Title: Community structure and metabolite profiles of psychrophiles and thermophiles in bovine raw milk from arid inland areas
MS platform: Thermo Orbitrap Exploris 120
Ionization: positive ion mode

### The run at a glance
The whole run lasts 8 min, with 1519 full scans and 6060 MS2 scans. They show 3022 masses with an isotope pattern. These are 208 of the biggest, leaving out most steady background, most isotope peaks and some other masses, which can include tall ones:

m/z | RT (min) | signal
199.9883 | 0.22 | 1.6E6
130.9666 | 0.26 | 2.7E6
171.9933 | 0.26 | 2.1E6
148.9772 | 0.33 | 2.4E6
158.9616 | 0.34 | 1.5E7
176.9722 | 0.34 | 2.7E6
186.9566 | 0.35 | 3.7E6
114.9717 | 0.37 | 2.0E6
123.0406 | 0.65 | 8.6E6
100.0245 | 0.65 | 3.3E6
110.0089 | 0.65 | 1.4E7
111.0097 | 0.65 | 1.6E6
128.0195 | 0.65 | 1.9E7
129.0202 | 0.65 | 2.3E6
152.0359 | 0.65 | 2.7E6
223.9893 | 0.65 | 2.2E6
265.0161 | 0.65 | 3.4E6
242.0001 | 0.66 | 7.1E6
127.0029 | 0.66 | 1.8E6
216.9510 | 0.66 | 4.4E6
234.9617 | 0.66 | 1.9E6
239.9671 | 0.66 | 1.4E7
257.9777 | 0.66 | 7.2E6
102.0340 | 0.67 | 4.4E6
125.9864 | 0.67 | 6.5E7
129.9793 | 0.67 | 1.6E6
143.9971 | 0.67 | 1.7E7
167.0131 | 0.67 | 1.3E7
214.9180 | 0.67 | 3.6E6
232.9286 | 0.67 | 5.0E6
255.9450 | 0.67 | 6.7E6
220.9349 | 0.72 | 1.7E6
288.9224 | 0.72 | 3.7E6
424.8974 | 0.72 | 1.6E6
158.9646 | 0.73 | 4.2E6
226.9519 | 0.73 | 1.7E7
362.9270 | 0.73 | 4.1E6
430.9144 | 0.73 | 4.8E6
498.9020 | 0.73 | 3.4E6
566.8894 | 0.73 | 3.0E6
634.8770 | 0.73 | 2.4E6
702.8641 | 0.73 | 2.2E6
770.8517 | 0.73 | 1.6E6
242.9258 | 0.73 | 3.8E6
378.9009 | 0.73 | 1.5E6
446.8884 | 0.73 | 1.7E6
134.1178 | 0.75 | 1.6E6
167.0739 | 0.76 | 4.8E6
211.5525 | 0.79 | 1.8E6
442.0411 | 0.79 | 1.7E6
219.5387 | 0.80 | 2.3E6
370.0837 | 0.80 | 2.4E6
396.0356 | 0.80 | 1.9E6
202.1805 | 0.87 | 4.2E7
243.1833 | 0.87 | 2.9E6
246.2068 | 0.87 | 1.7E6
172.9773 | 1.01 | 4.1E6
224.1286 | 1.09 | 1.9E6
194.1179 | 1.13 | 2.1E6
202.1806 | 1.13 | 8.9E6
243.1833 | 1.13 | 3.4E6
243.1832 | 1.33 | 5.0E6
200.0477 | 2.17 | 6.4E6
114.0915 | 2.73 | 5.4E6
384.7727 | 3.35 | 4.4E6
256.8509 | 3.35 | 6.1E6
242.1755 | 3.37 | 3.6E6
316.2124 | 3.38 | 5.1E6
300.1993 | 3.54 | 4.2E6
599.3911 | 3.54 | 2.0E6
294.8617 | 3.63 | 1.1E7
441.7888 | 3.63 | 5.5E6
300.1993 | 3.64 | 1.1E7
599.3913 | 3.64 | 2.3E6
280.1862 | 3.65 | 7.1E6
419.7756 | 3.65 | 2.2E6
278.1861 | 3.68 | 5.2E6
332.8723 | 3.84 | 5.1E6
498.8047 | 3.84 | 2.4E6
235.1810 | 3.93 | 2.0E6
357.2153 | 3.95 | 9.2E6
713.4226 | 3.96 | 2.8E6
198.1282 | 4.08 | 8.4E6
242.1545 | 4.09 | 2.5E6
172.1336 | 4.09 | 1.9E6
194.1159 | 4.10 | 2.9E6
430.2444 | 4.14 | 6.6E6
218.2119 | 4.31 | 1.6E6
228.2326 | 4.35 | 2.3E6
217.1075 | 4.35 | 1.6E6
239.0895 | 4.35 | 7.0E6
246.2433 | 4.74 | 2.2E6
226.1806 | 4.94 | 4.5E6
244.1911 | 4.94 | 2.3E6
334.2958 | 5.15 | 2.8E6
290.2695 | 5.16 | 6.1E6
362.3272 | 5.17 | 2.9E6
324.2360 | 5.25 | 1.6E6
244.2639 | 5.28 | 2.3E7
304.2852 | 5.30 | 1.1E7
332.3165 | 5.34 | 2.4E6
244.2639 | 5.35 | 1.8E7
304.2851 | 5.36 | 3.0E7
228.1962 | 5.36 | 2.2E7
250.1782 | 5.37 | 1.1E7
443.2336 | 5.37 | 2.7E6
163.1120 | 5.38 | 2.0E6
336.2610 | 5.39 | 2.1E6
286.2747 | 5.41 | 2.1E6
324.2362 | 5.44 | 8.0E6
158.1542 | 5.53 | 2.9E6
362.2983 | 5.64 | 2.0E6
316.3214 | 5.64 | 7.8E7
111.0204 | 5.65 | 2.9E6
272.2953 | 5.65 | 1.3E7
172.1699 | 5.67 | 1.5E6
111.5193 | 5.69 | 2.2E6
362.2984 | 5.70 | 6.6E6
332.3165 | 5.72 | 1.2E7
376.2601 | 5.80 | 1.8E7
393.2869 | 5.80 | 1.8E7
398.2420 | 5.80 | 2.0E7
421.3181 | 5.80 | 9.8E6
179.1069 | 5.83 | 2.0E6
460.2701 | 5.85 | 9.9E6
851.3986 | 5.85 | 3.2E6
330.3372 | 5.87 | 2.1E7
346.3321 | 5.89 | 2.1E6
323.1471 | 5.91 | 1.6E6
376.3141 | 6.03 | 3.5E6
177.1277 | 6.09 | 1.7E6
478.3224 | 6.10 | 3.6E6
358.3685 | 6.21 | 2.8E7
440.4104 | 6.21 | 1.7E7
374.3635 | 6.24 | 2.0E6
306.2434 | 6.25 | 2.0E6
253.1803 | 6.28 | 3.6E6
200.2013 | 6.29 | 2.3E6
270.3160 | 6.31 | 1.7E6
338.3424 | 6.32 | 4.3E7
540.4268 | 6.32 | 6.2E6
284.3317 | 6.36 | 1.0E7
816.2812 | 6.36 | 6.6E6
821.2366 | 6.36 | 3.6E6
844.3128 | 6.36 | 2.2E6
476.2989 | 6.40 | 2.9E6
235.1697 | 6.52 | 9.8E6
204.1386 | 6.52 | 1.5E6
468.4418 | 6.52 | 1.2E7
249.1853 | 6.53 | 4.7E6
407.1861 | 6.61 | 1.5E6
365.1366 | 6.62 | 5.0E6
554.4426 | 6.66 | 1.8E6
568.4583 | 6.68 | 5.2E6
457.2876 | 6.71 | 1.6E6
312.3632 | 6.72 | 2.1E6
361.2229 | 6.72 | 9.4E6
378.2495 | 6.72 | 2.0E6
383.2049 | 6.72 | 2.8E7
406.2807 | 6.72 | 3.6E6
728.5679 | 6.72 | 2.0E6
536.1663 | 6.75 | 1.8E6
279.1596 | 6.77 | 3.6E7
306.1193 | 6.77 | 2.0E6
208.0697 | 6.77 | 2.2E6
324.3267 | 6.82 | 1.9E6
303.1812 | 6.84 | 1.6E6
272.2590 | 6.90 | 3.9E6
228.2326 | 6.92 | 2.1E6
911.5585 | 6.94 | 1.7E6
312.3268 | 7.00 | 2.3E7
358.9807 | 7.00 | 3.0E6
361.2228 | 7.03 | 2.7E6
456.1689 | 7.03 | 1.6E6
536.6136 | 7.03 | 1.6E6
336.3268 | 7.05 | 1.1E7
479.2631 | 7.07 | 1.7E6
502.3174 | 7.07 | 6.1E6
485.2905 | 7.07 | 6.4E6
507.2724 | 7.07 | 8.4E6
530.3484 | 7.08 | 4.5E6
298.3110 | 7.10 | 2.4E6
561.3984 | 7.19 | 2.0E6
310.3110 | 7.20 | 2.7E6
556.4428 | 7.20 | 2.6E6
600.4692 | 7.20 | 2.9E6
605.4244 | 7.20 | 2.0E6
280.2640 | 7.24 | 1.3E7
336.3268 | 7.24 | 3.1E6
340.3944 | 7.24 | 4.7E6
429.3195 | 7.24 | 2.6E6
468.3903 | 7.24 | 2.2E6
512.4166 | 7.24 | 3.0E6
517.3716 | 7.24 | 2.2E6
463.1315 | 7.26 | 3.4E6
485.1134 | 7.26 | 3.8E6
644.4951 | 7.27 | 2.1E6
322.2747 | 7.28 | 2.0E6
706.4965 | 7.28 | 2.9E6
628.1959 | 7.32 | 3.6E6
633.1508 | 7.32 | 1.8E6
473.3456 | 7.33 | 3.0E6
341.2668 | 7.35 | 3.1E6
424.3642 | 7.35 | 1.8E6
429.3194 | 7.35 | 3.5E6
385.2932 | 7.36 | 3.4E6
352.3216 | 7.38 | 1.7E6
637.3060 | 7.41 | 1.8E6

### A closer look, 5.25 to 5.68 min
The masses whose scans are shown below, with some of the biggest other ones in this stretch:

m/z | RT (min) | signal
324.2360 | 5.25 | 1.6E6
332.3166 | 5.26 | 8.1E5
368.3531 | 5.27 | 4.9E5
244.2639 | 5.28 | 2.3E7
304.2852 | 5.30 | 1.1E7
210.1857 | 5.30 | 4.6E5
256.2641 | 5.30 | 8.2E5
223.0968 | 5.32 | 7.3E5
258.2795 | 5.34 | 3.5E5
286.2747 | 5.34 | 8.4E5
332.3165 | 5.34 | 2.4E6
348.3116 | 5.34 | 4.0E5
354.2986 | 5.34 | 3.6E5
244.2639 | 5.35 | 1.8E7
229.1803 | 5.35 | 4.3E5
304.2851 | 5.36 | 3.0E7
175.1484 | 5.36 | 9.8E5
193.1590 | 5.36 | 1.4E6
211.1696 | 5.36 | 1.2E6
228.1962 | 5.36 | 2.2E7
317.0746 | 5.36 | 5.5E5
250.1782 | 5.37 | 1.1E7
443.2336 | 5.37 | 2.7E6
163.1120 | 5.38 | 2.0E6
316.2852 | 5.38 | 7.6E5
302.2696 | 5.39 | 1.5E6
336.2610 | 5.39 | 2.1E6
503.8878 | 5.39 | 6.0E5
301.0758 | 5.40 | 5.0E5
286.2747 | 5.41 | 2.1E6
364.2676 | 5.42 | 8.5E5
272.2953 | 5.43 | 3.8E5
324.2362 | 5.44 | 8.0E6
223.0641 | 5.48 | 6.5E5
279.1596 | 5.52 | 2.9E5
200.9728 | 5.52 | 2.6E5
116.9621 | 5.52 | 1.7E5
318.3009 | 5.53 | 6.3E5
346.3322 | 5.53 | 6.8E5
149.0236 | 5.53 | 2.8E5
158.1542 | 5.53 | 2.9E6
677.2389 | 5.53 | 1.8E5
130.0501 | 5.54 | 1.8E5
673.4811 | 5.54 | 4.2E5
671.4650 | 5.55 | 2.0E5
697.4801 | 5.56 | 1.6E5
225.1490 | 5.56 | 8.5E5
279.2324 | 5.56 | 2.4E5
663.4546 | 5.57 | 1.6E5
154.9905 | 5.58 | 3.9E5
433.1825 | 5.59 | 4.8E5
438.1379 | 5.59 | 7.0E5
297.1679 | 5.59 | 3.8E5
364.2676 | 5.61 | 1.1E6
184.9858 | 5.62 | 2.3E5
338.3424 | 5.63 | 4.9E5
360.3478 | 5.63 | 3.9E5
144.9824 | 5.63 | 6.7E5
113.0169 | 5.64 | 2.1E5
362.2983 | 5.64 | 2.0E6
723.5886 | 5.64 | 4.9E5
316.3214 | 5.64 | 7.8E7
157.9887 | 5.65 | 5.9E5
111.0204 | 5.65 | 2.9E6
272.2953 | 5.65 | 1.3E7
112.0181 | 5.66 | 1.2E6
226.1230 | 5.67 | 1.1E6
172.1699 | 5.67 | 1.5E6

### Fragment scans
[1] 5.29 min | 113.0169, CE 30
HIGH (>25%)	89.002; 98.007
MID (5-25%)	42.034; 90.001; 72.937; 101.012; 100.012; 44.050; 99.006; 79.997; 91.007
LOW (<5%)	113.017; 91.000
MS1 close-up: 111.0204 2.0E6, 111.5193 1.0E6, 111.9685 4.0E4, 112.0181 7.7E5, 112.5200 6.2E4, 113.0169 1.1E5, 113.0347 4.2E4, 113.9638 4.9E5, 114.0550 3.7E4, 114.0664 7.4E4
Formula: undetermined. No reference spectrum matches.

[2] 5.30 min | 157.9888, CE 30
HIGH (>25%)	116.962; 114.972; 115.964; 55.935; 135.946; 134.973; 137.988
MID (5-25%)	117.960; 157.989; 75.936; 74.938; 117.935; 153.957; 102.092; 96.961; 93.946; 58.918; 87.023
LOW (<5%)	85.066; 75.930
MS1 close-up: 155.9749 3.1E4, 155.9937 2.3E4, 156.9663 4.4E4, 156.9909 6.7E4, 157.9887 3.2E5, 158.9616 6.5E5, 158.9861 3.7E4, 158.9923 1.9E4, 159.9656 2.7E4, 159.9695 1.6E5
Reads as inorganic or metal-containing ion.

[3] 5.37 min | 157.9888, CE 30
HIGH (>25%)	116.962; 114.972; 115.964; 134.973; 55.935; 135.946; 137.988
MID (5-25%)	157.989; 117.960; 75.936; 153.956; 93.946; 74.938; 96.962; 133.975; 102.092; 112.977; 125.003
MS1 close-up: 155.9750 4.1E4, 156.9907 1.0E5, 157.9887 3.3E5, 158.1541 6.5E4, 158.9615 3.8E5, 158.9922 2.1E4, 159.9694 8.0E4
Reads as inorganic or metal-containing ion.

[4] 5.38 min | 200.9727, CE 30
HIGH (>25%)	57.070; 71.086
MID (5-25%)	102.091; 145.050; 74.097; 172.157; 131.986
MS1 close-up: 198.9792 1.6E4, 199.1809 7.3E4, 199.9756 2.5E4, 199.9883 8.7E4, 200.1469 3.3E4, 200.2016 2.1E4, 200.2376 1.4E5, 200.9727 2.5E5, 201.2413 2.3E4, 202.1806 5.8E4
Formula: undetermined. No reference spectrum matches.

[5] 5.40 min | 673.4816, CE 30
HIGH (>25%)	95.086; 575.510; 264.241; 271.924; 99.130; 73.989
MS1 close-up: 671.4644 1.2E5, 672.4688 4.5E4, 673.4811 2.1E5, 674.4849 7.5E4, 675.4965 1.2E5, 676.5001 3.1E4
Probably PA 34:2, C37H69O8P, as [M+H]+. Much of the strong signal is not assigned to this ion.

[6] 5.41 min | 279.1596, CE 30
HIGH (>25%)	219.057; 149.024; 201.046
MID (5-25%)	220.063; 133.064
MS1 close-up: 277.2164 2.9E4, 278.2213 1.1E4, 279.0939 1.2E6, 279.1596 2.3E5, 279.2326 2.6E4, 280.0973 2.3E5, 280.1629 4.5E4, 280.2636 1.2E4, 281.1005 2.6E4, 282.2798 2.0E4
The ion is C16H23O4+. The spectrum may be mixed.

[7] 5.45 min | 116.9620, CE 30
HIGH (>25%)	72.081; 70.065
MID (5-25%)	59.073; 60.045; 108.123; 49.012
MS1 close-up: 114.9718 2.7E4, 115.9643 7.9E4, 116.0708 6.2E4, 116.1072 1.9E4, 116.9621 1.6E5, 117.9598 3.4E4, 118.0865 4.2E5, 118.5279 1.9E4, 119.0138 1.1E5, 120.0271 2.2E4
Formula: undetermined. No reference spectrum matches.

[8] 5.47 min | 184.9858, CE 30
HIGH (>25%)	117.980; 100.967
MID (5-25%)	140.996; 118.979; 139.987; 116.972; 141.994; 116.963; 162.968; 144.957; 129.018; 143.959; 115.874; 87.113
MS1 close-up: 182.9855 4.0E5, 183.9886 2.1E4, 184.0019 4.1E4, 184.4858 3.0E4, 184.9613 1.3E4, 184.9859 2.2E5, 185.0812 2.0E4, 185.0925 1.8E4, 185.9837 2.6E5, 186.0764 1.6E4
Reads as inorganic or metal-containing ion.

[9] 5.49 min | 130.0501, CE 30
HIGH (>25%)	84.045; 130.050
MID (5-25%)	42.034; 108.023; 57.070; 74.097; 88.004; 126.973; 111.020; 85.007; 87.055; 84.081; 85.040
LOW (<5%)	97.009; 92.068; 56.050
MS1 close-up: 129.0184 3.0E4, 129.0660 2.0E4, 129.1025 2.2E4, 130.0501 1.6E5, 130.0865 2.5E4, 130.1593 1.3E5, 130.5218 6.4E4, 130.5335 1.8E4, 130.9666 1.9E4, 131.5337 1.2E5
[M+H]+ of C5H7NO3, probably Pyroglutamic acid, O=C1CCC(C(=O)O)N1. Class: Carboxylic acids and derivatives. The spectrum may be mixed.
Assigned peaks:
130.050: C5H8NO3+ (precursor)
88.004: C2H2NO3+
84.045: C4H6NO+
42.034: C2H4N+
Structure candidates for C5H7NO3 [M+H]+, most likely first:
Pyroglutamic acid, O=C1CCC(C(=O)O)N1: 72%
none of these: 28%

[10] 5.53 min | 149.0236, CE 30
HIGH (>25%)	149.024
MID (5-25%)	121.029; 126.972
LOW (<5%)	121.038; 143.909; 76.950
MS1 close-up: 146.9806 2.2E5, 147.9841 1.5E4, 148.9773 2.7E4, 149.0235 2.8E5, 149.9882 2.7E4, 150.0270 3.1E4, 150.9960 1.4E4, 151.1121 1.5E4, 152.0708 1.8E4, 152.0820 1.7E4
The ion is C8H5O3+.

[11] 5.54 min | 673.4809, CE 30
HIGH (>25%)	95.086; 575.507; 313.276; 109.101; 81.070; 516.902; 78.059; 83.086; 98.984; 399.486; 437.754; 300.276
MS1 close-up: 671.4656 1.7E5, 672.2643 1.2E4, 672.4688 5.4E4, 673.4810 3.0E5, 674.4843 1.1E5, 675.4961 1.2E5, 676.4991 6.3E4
C37H70O8P+; most likely C37H69O8P as [M+H]+. No structure assigned.
Assigned peaks:
109.101: C8H13+
98.984: H4O4P+
95.086: C7H11+
83.086: C6H11+
81.070: C6H9+

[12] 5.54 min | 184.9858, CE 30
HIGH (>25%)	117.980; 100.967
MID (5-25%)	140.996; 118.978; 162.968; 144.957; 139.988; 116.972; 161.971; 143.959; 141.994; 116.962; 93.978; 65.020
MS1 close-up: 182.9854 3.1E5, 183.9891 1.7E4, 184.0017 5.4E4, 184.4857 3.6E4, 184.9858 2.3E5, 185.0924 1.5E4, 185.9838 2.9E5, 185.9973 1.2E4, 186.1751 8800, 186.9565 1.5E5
Reads as inorganic or metal-containing ion.

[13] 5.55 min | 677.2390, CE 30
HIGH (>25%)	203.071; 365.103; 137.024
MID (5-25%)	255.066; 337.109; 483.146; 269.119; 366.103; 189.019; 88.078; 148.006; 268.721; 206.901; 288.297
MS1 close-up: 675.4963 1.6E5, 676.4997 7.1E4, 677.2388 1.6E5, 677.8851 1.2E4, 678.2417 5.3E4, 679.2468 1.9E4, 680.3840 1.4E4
C40H37O10+; most likely C40H36O10 as [M+H]+. No structure assigned.
Assigned peaks:
483.146: C29H23O7+
365.103: C21H17O6+
255.066: C15H11O4+
203.071: C12H11O3+
137.024: C7H5O3+
Structure candidates for C40H36O10 [M+H]+, most likely first:
CC1=CC(c2ccc(O)c(C3Oc4cc(O)ccc4C(=O)C3O)c2)C(C(=O)c2ccc3c(c2O)C=CC(C)(C)O3)C(c2ccc(O)cc2O)C1: 9%
CC1=CC(c2c(O)ccc(C(=O)C=Cc3ccc(O)cc3O)c2O)C(C(=O)c2ccc3c(c2O)C=CC(C)(C)O3)C(c2ccc(O)cc2O)C1: 7%
none of these: 84%

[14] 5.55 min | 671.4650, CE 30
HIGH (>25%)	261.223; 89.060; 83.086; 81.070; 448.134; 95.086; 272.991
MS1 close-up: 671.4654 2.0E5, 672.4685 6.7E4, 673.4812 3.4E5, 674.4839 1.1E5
A weak lead: PA 34:2;O, C37H69O9P, [M+H-H2O]+.
Assigned peaks:
261.223: C18H29O+
95.086: C7H11+
83.086: C6H11+
81.070: C6H9+

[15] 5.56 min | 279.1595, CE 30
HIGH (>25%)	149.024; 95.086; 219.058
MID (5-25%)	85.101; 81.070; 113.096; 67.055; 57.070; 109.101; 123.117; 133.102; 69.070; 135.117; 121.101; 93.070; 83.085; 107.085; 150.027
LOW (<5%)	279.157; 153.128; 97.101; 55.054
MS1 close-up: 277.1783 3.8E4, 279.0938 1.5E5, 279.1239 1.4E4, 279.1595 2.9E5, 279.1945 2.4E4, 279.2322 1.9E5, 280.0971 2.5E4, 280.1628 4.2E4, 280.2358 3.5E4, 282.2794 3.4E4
C16H23O4+; most likely C16H22O4 as [M+H]+. No structure assigned. The spectrum may be mixed.
Assigned peaks:
279.157: C16H23O4+ (precursor)
149.024: C8H5O3+
135.117: C10H15+
133.102: C10H13+
123.117: C9H15+
121.101: C9H13+
113.096: C7H13O+
109.101: C8H13+
107.085: C8H11+
95.086: C7H11+
93.070: C7H9+
85.101: C6H13+
83.085: C6H11+
81.070: C6H9+
69.070: C5H9+
67.055: C5H7+
57.070: C4H9+
Structure candidates for C16H22O4 [M+H]+, most likely first:
Dibutyl phthalate, CCCCOC(=O)c1ccccc1C(=O)OCCCC: 16%
none of these: 84%

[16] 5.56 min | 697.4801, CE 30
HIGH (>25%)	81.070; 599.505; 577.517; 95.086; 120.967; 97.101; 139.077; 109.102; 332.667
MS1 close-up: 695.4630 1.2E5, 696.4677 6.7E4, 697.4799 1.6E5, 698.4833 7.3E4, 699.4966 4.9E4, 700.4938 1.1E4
Best ion formula, uncertain: C37H71NaO8P+.
Assigned peaks:
577.517: C35H70NaO4+
109.102: C8H13+
97.101: C7H13+
95.086: C7H11+
81.070: C6H9+

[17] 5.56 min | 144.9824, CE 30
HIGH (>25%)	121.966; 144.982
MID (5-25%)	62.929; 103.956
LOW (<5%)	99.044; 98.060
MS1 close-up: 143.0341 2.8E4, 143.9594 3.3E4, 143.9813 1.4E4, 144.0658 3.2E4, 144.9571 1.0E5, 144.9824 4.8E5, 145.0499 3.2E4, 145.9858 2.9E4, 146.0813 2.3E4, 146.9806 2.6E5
Reads as inorganic or metal-containing ion.

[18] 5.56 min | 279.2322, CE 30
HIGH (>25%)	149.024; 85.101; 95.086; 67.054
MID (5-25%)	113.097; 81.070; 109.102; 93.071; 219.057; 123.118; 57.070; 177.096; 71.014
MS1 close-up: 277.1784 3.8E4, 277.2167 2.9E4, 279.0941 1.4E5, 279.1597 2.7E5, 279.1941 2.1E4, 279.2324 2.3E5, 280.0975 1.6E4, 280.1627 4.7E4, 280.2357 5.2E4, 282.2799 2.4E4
The ion is C18H31O2+. May be an in-source fragment. The spectrum may be mixed.
Assigned peaks:
123.118: C9H15+
113.097: C7H13O+
109.102: C8H13+
95.086: C7H11+
93.071: C7H9+
85.101: C6H13+
81.070: C6H9+
67.054: C5H7+
57.070: C4H9+

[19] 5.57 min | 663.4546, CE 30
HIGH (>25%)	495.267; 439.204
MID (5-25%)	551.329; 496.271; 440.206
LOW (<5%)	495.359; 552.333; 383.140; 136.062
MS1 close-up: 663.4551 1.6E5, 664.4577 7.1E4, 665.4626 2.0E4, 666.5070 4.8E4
[M+H]+ of C42H63O4P, probably Tris(2,4-di-tert-butylphenyl)phosphate, CC(C)(C)c1ccc(OP(=O)(Oc2ccc(C(C)(C)C)cc2C(C)(C)C)Oc2ccc(C(C)(C)C)cc2C(C)(C)C)c(C(C)(C)C)c1.
Assigned peaks:
551.329: C34H48O4P+
495.359: C29H52O4P+
495.267: C30H40O4P+
439.204: C26H32O4P+
Structure candidates for C42H63O4P [M+H]+, most likely first:
Tris(2,4-di-tert-butylphenyl)phosphate, CC(C)(C)c1ccc(OP(=O)(Oc2ccc(C(C)(C)C)cc2C(C)(C)C)Oc2ccc(C(C)(C)C)cc2C(C)(C)C)c(C(C)(C)C)c1: 82%
none of these: 18%

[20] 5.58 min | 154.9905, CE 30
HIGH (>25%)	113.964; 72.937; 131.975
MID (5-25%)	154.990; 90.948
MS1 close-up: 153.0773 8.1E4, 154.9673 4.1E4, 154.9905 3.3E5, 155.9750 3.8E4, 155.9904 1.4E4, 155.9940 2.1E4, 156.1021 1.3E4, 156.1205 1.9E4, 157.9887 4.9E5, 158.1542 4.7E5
Reads as inorganic or metal-containing ion.

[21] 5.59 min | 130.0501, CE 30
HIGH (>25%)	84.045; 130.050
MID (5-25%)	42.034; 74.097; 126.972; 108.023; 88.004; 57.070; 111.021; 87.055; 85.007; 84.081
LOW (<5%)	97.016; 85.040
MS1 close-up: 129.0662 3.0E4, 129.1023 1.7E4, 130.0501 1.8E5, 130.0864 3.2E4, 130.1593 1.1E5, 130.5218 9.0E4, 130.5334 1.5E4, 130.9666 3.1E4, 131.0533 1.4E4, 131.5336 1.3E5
[M+H]+ of C5H7NO3, probably Pyroglutamic acid, O=C1CCC(C(=O)O)N1. The spectrum may be mixed.
Assigned peaks:
130.050: C5H8NO3+ (precursor)
84.045: C4H6NO+
42.034: C2H4N+
Structure candidates for C5H7NO3 [M+H]+, most likely first:
Pyroglutamic acid, O=C1CCC(C(=O)O)N1: 73%
none of these: 27%

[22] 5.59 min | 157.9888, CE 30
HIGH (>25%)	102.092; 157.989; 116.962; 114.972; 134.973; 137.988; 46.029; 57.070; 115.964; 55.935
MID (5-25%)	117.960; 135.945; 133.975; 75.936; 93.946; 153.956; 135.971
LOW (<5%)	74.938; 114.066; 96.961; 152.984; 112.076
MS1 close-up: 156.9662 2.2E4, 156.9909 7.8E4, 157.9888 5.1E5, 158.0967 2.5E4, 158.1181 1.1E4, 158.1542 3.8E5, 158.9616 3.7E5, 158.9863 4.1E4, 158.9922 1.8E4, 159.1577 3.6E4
Reads as inorganic or metal-containing ion.

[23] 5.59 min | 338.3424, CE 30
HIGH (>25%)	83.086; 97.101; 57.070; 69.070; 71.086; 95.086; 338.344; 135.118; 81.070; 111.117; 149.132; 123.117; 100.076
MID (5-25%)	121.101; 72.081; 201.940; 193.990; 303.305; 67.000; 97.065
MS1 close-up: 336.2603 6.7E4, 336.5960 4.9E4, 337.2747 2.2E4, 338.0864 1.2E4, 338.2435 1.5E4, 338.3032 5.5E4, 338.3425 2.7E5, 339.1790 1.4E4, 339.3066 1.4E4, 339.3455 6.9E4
A weak lead: FA 22:1 amide, C22H43NO, [M+H]+.
Assigned peaks:
338.344: C22H44NO+ (precursor)
303.305: C22H39+
149.132: C11H17+
135.118: C10H15+
123.117: C9H15+
121.101: C9H13+
111.117: C8H15+
100.076: C5H10NO+
97.101: C7H13+
97.065: C6H9O+
95.086: C7H11+
83.086: C6H11+
81.070: C6H9+
72.081: C4H10N+
71.086: C5H11+
69.070: C5H9+
57.070: C4H9+

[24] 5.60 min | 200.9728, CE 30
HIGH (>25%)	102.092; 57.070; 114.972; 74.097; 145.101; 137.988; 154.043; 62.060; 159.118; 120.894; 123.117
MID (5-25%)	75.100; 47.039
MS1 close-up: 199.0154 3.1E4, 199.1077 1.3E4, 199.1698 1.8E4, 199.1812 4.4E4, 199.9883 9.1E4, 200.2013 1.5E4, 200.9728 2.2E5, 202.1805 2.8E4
Precursor loses C3H2O3 to 114.972. Formula: undetermined. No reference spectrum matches.

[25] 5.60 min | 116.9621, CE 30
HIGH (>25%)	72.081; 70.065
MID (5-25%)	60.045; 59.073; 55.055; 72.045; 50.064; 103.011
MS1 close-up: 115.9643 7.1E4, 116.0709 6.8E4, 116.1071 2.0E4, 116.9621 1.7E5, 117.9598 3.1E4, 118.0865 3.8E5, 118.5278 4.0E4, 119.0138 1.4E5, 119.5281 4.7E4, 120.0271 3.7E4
Formula: undetermined. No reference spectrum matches.

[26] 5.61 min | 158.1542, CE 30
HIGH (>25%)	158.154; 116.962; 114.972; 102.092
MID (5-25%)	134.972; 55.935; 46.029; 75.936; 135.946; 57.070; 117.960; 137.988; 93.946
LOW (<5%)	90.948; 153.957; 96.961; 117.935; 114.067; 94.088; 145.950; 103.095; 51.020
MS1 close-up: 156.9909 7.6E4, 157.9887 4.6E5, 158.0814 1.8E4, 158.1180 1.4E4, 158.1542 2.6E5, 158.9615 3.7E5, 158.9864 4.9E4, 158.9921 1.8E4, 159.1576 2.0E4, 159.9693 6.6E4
Best ion formula, uncertain: C9H20NO+. The spectrum may be mixed.

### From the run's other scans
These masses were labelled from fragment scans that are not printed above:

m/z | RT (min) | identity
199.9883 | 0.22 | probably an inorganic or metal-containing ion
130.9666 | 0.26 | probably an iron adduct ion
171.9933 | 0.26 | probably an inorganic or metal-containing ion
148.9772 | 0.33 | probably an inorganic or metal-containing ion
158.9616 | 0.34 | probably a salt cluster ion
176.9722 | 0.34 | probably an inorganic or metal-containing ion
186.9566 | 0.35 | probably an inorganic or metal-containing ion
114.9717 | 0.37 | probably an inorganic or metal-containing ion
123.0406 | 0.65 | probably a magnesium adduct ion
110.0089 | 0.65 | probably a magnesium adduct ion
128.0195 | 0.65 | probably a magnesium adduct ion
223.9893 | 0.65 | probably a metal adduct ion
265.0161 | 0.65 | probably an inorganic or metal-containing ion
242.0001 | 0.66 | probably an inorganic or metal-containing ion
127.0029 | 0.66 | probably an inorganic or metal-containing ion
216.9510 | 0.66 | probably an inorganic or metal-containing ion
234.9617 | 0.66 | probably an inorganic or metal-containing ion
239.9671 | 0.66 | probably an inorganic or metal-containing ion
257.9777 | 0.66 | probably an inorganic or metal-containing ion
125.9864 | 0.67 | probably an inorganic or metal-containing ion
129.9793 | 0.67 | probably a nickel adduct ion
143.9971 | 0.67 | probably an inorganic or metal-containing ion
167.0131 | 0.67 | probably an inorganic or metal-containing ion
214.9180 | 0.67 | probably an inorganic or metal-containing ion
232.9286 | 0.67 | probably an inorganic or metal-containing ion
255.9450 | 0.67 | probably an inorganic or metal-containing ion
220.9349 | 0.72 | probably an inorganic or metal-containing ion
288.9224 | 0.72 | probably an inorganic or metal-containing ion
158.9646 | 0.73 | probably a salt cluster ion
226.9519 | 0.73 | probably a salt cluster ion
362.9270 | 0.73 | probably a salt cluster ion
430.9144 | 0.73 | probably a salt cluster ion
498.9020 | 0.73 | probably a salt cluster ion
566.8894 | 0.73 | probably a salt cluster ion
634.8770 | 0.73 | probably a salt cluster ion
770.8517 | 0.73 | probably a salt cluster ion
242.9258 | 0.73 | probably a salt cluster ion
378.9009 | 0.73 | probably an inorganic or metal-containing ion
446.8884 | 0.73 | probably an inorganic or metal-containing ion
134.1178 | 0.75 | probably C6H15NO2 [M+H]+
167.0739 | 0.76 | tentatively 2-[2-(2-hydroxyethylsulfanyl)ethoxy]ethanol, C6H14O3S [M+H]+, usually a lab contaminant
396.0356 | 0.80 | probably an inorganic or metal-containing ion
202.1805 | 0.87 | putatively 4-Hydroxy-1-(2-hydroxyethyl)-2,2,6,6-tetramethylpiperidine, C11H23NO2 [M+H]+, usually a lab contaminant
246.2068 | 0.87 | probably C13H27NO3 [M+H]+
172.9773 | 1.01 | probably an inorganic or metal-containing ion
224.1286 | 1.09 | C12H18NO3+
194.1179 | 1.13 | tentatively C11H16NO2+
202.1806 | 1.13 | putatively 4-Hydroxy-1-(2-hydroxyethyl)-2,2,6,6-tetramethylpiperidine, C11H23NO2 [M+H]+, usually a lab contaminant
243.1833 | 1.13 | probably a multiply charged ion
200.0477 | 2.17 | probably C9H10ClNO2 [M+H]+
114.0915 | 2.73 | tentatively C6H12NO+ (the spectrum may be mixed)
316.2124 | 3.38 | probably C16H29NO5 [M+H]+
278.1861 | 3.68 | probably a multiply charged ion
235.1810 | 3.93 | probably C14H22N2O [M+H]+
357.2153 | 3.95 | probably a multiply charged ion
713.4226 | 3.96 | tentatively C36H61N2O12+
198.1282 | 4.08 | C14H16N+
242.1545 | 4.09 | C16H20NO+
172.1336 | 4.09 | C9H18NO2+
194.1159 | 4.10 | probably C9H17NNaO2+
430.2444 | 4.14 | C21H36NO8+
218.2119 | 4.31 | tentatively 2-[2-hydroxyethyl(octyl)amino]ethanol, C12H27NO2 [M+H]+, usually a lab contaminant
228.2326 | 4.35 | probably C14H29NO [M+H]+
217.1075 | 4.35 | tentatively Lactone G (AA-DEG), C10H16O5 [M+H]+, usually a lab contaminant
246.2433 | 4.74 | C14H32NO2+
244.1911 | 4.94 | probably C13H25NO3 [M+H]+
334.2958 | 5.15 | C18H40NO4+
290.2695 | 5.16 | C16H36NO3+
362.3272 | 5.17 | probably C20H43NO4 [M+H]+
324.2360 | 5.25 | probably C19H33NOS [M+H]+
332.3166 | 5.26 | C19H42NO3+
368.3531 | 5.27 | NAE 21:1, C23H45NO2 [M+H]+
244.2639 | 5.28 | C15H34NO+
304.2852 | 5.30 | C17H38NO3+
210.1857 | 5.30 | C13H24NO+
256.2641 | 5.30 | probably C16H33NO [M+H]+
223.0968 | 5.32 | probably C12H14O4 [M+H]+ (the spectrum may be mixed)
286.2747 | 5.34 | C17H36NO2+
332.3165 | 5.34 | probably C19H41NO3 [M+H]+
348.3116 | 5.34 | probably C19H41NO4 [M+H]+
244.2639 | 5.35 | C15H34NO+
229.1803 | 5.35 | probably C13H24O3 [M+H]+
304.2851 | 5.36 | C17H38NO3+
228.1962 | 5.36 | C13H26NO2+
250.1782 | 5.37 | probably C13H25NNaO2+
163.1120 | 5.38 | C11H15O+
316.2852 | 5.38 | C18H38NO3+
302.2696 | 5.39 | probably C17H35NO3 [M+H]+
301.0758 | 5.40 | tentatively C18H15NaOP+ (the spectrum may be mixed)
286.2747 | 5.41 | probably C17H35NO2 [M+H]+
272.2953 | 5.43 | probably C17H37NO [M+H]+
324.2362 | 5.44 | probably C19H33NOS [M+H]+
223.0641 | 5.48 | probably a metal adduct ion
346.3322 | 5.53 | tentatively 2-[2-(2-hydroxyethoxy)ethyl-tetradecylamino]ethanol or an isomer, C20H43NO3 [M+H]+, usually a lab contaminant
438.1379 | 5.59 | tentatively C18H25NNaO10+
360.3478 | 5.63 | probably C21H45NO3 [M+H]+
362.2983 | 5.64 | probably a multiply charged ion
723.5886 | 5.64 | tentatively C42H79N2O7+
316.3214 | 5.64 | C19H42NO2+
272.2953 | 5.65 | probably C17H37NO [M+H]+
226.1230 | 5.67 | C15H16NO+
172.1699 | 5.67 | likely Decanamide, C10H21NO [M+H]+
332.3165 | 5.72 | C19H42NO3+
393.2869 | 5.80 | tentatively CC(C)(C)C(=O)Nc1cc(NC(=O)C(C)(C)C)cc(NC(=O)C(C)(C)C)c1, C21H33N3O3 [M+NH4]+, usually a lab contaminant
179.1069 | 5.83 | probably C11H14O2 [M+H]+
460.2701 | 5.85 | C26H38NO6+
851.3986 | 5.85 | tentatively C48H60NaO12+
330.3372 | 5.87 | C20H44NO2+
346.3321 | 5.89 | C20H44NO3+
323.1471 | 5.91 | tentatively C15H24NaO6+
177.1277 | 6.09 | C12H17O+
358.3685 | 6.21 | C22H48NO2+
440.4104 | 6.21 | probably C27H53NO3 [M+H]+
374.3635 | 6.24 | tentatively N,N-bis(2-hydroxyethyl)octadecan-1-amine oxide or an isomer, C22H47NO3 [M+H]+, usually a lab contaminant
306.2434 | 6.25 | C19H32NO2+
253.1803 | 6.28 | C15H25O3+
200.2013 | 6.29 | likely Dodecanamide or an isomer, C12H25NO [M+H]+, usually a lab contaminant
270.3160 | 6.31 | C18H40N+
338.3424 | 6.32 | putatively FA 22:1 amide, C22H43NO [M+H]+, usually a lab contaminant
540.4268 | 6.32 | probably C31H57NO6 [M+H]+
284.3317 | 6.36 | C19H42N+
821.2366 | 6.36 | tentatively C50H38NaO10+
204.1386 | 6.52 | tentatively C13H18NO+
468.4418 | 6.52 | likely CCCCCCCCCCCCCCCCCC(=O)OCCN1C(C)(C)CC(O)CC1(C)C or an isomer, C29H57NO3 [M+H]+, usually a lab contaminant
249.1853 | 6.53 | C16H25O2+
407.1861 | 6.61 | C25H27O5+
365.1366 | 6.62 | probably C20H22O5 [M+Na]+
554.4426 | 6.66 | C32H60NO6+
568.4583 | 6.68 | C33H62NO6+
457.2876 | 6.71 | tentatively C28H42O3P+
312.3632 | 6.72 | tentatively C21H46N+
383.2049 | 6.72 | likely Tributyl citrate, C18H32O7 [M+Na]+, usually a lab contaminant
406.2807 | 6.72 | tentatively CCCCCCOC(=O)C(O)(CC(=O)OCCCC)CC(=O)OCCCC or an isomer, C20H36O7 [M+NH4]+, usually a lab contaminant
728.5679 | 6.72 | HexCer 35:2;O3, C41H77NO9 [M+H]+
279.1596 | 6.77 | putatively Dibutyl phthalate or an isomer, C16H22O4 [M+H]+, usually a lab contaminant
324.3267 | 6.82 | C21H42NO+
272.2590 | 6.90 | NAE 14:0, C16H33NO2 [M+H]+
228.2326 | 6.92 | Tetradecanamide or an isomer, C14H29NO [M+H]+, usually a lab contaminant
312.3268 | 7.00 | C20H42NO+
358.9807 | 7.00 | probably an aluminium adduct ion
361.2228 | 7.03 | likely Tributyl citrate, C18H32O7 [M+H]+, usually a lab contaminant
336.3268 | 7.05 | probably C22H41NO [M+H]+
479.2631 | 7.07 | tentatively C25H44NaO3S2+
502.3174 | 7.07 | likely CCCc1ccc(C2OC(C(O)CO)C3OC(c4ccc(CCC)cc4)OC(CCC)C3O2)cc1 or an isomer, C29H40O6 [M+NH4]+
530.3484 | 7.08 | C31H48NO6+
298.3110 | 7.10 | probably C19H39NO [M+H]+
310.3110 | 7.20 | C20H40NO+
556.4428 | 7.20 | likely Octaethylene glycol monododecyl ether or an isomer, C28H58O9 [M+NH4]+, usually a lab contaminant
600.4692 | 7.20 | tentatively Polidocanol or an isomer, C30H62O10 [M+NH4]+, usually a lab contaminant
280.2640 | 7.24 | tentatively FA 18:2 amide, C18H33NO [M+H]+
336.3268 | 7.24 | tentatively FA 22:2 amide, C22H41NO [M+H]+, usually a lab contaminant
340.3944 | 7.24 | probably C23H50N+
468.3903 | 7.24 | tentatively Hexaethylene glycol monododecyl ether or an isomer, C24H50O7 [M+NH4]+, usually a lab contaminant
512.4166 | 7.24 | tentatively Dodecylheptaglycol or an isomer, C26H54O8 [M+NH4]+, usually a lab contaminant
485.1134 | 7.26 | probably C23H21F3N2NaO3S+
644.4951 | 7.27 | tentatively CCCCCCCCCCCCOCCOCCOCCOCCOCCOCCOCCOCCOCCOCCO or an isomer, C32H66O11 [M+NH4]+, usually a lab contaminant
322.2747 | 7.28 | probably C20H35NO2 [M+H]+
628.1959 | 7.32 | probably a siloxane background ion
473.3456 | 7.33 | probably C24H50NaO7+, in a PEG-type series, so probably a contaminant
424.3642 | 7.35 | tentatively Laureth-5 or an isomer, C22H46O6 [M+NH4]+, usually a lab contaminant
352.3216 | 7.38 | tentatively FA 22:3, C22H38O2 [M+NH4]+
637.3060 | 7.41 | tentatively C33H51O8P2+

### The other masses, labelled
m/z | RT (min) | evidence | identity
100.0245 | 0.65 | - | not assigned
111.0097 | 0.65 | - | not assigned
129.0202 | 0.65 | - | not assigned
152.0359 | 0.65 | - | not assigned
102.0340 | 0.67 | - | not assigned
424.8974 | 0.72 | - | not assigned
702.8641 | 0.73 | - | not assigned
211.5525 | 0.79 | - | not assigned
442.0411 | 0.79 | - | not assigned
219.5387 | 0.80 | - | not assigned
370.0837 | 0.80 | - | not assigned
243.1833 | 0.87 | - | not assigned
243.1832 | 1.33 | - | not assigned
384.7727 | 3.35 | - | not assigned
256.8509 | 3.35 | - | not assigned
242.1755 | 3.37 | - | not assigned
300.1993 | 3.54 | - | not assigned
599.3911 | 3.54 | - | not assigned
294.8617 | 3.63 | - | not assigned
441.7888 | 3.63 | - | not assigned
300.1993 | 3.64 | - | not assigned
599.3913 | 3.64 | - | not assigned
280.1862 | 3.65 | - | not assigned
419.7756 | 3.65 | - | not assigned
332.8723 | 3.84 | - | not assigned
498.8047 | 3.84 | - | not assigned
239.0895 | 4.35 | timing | probably [M+Na]+ of the molecule that gives 217.1075 (tentatively Lactone G (AA-DEG)), usually a lab contaminant
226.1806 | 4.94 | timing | probably [M+H-H2O]+ of the molecule that gives 244.1911 (C13H25NO3)
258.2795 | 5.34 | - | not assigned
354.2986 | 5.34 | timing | probably [M+Na]+ of the molecule that gives 332.3165 (C19H41NO3)
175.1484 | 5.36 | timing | probably [M+H-2H2O]+ of the molecule that gives 228.1962 (C13H22O2)
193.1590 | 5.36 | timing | probably [M+H-2H2O]+ of the molecule that gives 229.1803 (C13H24O3)
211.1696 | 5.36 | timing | probably [M+H-H2O]+ of the molecule that gives 229.1803 (C13H24O3)
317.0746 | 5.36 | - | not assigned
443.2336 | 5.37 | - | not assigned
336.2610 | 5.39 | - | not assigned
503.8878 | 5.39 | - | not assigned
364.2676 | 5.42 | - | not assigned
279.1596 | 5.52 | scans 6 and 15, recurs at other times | probably C16H22O4 [M+H]+ (the spectrum may be mixed) (perhaps background, or a peak's tail)
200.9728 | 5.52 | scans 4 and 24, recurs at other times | not assigned (perhaps background, or a peak's tail)
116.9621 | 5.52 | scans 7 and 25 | not assigned
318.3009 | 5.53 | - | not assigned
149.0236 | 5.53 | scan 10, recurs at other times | probably C8H5O3+ (perhaps background, or a peak's tail)
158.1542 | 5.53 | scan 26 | tentatively C9H20NO+ (the spectrum may be mixed)
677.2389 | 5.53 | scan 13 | probably C40H36O10 [M+H]+
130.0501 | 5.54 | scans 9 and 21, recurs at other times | likely Pyroglutamic acid, C5H7NO3 [M+H]+ (the spectrum may be mixed) (perhaps background, or a peak's tail)
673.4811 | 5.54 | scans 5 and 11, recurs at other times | likely PA 34:2, C37H69O8P [M+H]+ (the spectrum may be mixed) (perhaps background, or a peak's tail)
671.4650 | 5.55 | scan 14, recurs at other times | tentatively PA 34:2;O, C37H69O9P [M+H-H2O]+ (perhaps background, or a peak's tail)
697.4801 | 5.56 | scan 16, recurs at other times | tentatively C37H71NaO8P+ (perhaps background, or a peak's tail)
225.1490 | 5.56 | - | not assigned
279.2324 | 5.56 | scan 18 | C18H31O2+ (the spectrum may be mixed)
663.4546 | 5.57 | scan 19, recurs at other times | likely Tris(2,4-di-tert-butylphenyl)phosphate, C42H63O4P [M+H]+, usually a lab contaminant (perhaps background, or a peak's tail)
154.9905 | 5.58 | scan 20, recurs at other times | probably an inorganic or metal-containing ion (perhaps background, or a peak's tail)
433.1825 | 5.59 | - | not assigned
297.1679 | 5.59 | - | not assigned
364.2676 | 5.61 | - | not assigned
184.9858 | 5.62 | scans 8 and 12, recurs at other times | probably an inorganic or metal-containing ion (perhaps background, or a peak's tail)
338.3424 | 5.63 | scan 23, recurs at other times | tentatively FA 22:1 amide, C22H43NO [M+H]+, usually a lab contaminant (perhaps background, or a peak's tail)
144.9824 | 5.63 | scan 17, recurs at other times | probably an inorganic or metal-containing ion (perhaps background, or a peak's tail)
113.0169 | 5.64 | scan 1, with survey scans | probably an isotope peak of 111.0204
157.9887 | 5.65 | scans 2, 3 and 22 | probably an inorganic or metal-containing ion
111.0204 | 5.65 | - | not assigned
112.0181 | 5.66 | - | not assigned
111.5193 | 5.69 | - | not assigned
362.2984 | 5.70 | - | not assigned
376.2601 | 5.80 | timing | probably [M+H]+ of the molecule that gives 393.2869 (C21H33N3O3), usually a lab contaminant
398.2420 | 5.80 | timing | probably [M+Na]+ of the molecule that gives 393.2869 (C21H33N3O3), usually a lab contaminant
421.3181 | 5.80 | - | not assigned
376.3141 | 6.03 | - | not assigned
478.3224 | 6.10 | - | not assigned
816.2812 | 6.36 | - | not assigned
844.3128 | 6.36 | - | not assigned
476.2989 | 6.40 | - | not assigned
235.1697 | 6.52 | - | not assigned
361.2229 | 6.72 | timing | probably [M+H]+ of the molecule that gives 383.2049 (likely Tributyl citrate), usually a lab contaminant
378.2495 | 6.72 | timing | probably [M+NH4]+ of the molecule that gives 383.2049 (likely Tributyl citrate), usually a lab contaminant
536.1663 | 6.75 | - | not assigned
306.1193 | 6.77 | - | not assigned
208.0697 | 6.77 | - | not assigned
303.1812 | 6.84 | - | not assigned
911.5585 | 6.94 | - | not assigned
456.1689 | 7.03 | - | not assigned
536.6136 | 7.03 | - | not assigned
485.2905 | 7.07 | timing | probably [M+H]+ of the molecule that gives 502.3174 (C29H40O6)
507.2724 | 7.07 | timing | probably [M+Na]+ of the molecule that gives 502.3174 (C29H40O6)
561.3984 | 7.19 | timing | probably [M+Na]+ of the molecule that gives 556.4428 (likely Octaethylene glycol monododecyl ether or an isomer), usually a lab contaminant
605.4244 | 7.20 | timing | probably [M+Na]+ of the molecule that gives 600.4692 (tentatively Polidocanol or an isomer), usually a lab contaminant
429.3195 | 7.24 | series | probably a PEG-type polymer or detergent, one of a series 44.026 Da apart in neutral mass
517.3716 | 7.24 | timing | probably [M+Na]+ of the molecule that gives 512.4166 (tentatively Dodecylheptaglycol or an isomer), usually a lab contaminant
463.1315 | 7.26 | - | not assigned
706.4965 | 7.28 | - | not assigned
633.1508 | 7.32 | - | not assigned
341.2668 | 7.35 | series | probably a PEG-type polymer or detergent, one of a series 44.026 Da apart in neutral mass
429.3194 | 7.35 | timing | probably [M+Na]+ of the molecule that gives 424.3642 (tentatively Laureth-5 or an isomer), usually a lab contaminant
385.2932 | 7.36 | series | probably a PEG-type polymer or detergent, one of a series 44.026 Da apart in neutral mass

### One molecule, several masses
- At 4.35 min, 2 masses probably come from one molecule, tentatively Lactone G (AA-DEG) (C10H16O5), usually a lab contaminant: 217.1075 [M+H]+ and 239.0895 [M+Na]+.
- At 4.94 min, 2 masses probably come from one molecule, C13H25NO3: 244.1911 [M+H]+ and 226.1806 [M+H-H2O]+.
- At 5.34 min, 2 masses probably come from one molecule, C19H41NO3: 332.3165 [M+H]+ and 354.2986 [M+Na]+.
- At 5.35 min, 3 masses probably come from one molecule, C13H24O3: 229.1803 [M+H]+, 211.1696 [M+H-H2O]+ and 193.1590 [M+H-2H2O]+.
- At 5.36 min, 2 masses probably come from one molecule, C13H22O2: 228.1962 [M+NH4]+ and 175.1484 [M+H-2H2O]+.
- At 5.80 min, 3 masses probably come from one molecule, tentatively CC(C)(C)C(=O)Nc1cc(NC(=O)C(C)(C)C)cc(NC(=O)C(C)(C)C)c1 (C21H33N3O3), usually a lab contaminant: 393.2869 [M+NH4]+, 376.2601 [M+H]+ and 398.2420 [M+Na]+.
- At 6.72 min, 3 masses probably come from one molecule, likely Tributyl citrate (C18H32O7), usually a lab contaminant: 383.2049 [M+Na]+, 361.2229 [M+H]+ and 378.2495 [M+NH4]+.
- At 7.07 min, 3 masses probably come from one molecule, likely CCCc1ccc(C2OC(C(O)CO)C3OC(c4ccc(CCC)cc4)OC(CCC)C3O2)cc1 or an isomer (C29H40O6): 502.3174 [M+NH4]+, 485.2905 [M+H]+ and 507.2724 [M+Na]+.
- At 7.20 min, 2 masses probably come from one molecule, likely Octaethylene glycol monododecyl ether or an isomer (C28H58O9), usually a lab contaminant: 556.4428 [M+NH4]+ and 561.3984 [M+Na]+.
- At 7.20 min, 2 masses probably come from one molecule, tentatively Polidocanol or an isomer (C30H62O10), usually a lab contaminant: 600.4692 [M+NH4]+ and 605.4244 [M+Na]+.
- At 7.24 min, 2 masses probably come from one molecule, tentatively Dodecylheptaglycol or an isomer (C26H54O8), usually a lab contaminant: 512.4166 [M+NH4]+ and 517.3716 [M+Na]+.
- At 7.35 min, 2 masses probably come from one molecule, tentatively Laureth-5 or an isomer (C22H46O6), usually a lab contaminant: 424.3642 [M+NH4]+ and 429.3194 [M+Na]+.